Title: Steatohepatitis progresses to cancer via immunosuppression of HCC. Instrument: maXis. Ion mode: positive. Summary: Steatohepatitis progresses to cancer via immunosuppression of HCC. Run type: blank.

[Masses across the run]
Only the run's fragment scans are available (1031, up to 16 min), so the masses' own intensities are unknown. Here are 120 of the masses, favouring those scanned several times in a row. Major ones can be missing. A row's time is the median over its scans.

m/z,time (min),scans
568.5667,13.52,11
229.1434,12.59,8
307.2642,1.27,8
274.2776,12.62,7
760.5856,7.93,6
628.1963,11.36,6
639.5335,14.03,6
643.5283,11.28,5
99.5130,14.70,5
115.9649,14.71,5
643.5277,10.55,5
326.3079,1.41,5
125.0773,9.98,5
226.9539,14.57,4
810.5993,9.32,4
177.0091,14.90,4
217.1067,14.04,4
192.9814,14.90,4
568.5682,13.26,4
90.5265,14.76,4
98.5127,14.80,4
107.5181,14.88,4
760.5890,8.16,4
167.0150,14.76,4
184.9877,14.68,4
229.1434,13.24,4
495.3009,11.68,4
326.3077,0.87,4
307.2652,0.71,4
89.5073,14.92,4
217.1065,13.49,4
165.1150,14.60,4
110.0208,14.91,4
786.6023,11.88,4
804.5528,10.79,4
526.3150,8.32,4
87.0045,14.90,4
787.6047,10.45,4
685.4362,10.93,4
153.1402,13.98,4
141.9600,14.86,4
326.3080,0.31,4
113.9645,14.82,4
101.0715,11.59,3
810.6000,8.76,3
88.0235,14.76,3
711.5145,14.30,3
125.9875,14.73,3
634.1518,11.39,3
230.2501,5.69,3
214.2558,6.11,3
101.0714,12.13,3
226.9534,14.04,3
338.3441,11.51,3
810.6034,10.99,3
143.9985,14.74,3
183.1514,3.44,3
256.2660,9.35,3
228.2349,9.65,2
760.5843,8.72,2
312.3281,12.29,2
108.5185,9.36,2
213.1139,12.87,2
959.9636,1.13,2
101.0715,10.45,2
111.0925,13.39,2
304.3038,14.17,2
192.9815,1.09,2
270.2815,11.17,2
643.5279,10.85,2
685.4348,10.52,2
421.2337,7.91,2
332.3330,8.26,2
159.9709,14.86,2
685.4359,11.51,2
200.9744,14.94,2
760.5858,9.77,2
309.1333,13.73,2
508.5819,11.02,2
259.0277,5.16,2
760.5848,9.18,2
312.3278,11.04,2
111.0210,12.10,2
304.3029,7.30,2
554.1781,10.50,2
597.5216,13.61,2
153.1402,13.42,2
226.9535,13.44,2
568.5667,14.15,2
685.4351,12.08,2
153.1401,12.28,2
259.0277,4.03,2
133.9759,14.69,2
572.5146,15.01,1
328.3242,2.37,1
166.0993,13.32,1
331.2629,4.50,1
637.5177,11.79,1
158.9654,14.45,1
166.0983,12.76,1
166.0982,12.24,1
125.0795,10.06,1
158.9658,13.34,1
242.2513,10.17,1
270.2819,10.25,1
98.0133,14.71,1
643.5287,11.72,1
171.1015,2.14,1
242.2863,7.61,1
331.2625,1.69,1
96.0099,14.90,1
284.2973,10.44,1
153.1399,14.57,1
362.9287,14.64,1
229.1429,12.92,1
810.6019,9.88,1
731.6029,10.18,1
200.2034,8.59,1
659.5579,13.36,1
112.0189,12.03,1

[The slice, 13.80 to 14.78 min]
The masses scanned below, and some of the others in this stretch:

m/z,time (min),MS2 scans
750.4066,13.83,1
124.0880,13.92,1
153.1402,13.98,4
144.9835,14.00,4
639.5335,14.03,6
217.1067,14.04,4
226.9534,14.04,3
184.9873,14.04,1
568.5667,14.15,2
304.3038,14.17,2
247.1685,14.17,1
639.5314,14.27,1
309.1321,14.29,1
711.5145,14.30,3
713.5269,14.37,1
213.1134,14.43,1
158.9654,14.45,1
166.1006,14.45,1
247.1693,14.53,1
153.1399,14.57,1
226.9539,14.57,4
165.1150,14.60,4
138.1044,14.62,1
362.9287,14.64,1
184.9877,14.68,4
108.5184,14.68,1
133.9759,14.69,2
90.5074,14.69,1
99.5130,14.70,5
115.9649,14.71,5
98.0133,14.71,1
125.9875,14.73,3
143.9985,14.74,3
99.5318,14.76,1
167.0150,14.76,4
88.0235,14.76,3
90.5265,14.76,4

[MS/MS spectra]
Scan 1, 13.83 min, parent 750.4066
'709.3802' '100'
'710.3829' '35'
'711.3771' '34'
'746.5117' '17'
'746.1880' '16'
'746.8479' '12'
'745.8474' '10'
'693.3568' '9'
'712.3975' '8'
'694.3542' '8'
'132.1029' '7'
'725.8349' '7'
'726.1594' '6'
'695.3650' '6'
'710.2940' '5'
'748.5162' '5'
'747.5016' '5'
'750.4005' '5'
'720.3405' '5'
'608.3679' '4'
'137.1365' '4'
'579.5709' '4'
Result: Ranked ion formulas (unconfirmed): C39H60NO13+ 0.09. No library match.

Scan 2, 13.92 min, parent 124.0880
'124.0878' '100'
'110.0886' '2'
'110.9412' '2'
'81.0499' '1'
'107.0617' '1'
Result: Best ion formula, uncertain: C6H10N3+. A better scan would help confirm this.

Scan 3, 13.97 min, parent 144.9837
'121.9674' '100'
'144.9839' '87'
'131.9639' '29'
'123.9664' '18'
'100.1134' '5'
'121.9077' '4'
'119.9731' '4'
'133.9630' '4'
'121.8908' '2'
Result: Likely inorganic or metal-containing ion. A better scan would help confirm this. (p = 0.57)

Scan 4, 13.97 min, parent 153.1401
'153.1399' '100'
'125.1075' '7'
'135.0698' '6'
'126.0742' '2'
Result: Best ion formula, uncertain: C9H17N2+. A better scan would help confirm this.

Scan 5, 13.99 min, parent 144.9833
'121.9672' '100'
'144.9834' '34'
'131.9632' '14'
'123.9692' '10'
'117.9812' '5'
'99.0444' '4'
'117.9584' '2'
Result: Best ion formula, uncertain: C5H2N2NaS+. A better scan would help confirm this. Much of the strong signal is not assigned to this ion.

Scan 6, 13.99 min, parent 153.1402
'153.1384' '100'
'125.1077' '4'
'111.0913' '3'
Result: Best ion formula, uncertain: C9H17N2+. A better scan would help confirm this. (p = 0.84).
Assigned peaks:
  111.0913 C6H11N2+ loss of C3H6
  125.1077 C7H13N2+ loss of C2H4
  153.1384 C9H17N2+ (precursor)

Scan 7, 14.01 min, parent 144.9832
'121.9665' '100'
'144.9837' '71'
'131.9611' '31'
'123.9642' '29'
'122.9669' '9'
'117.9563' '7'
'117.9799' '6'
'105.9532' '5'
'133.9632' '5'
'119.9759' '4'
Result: Likely inorganic or metal-containing ion. (p = 0.80)

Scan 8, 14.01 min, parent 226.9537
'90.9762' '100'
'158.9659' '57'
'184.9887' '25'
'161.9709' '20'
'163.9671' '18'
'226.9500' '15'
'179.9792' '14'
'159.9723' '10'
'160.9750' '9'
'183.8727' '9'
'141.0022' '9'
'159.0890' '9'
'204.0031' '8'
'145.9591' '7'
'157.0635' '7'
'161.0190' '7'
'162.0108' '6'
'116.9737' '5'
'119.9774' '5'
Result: Likely salt cluster ion. (p = 0.80)

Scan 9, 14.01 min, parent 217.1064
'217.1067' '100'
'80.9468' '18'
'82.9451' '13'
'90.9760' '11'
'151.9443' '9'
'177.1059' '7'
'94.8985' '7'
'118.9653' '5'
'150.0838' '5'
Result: Likely inorganic or metal-containing ion. A better scan would help confirm this. (p = 0.72)

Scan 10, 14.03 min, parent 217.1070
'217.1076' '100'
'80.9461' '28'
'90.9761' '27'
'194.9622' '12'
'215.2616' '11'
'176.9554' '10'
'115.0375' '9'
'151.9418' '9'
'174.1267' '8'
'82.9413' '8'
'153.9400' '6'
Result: Likely inorganic or metal-containing ion. A better scan would help confirm this. (p = 0.71)

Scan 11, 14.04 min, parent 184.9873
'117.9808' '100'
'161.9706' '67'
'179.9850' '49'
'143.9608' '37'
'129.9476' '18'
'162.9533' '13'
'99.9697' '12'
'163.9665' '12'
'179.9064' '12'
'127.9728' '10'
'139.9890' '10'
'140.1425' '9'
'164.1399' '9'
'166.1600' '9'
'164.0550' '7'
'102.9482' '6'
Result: Likely inorganic or metal-containing ion. (p = 0.80)

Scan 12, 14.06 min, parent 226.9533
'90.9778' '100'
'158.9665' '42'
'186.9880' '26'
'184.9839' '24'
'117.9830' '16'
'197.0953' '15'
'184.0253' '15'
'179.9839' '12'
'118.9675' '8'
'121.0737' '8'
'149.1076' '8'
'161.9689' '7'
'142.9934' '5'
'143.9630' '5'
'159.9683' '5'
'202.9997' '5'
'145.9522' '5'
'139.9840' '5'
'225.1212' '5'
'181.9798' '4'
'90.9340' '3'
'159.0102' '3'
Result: Likely salt cluster ion. A better scan would help confirm this. (p = 0.78)

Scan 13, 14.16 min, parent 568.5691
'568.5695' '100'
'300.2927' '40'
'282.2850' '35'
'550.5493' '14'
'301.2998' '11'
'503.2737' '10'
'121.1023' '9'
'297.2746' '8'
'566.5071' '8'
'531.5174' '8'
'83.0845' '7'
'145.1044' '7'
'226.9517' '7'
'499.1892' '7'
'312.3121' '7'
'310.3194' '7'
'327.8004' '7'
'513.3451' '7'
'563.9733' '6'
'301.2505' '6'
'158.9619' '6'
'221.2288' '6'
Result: Best ion formula, uncertain: C36H74NO3+. A better scan would help confirm this.

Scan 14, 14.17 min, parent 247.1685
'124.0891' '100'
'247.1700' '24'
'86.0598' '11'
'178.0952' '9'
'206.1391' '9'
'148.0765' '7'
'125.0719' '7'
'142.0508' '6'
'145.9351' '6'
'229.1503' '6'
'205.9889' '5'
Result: Best ion formula, uncertain: C12H19N6+. A better scan would help confirm this. Much of the strong signal is not assigned to this ion.

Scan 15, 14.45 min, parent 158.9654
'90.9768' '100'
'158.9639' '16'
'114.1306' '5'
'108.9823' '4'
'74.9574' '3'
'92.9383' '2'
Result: Likely salt cluster ion. A better scan would help confirm this. (p = 0.95)

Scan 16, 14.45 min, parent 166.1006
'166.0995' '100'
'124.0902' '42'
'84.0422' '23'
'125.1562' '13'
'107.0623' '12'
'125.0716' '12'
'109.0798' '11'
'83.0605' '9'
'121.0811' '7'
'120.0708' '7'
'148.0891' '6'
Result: Losses from the precursor: H2O to 148.0891, C2H2O to 124.0902. Formula: undetermined. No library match.

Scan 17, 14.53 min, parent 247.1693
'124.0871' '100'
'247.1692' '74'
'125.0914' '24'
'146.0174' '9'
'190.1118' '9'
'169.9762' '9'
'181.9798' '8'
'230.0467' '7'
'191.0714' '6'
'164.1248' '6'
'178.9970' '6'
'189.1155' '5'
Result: Best ion formula, uncertain: C12H19N6+. A better scan would help confirm this. (p = 0.88).
Assigned peaks:
  124.0871 C6H10N3+
  247.1692 C12H19N6+ (precursor)

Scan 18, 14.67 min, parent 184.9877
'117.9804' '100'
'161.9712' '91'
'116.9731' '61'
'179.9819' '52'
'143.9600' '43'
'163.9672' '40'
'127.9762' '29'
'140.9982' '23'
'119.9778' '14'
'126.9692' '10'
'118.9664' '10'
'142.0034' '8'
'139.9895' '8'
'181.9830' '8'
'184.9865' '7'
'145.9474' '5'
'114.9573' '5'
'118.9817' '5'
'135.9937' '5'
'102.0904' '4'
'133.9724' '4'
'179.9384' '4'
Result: Likely inorganic or metal-containing ion. (p = 0.80)

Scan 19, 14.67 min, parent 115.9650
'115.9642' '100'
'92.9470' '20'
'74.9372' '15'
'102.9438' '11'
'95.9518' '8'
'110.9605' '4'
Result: Likely inorganic or metal-containing ion. (p = 0.80)

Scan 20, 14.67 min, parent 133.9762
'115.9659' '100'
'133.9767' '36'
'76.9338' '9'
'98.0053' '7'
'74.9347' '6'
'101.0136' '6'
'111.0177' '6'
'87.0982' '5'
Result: Likely inorganic or metal-containing ion. A better scan would help confirm this. (p = 0.58)

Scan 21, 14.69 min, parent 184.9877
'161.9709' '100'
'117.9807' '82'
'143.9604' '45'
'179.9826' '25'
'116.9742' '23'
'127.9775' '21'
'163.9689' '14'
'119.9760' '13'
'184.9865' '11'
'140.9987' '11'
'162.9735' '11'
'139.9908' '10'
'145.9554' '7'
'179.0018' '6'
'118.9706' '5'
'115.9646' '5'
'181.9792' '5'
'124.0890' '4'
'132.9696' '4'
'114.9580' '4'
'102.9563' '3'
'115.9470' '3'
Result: Likely inorganic or metal-containing ion. (p = 0.80)

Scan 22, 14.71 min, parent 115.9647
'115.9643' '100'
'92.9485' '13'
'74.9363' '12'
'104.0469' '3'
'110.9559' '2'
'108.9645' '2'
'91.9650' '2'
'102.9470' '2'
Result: Likely inorganic or metal-containing ion. (p = 0.80)

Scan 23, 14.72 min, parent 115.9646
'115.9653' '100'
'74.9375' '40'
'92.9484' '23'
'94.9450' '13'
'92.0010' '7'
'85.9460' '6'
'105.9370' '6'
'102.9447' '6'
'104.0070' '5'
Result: Likely inorganic or metal-containing ion. (p = 0.80)

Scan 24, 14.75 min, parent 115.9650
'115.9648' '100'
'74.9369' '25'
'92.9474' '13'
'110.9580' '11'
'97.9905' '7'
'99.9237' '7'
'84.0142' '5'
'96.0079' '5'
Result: Probably not a sample metabolite as such: nickel adduct ion, NiC2H4NO+. (p = 0.61)

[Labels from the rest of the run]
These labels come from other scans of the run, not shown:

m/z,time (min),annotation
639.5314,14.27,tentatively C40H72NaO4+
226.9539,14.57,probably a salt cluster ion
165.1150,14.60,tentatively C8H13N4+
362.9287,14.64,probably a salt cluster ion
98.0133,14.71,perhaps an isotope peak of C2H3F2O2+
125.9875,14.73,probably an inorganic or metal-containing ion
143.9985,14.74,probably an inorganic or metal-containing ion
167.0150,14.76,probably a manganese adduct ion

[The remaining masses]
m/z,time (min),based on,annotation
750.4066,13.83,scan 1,not assigned
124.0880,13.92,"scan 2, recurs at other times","tentatively C6H10N3+ (perhaps background, or a peak's tail)"
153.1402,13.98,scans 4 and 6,tentatively C9H17N2+
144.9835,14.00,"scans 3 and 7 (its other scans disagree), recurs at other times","probably an inorganic or metal-containing ion (perhaps background, or a peak's tail)"
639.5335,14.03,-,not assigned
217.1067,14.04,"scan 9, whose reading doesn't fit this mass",not assigned
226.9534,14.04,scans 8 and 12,probably a salt cluster ion
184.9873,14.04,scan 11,probably an inorganic or metal-containing ion
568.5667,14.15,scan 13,tentatively C36H74NO3+
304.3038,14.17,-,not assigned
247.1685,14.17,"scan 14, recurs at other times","tentatively C12H19N6+ (the spectrum may be mixed) (perhaps background, or a peak's tail)"
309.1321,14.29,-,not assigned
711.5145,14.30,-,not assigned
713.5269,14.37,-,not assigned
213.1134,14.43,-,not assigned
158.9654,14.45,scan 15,probably a salt cluster ion
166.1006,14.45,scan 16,not assigned
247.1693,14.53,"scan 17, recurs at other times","tentatively C12H19N6+ (perhaps background, or a peak's tail)"
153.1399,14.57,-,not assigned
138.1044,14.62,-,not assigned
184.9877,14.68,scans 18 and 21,probably an inorganic or metal-containing ion
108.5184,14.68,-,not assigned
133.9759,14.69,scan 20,probably an inorganic or metal-containing ion
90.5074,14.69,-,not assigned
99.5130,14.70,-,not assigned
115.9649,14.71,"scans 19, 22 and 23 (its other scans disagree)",probably an inorganic or metal-containing ion
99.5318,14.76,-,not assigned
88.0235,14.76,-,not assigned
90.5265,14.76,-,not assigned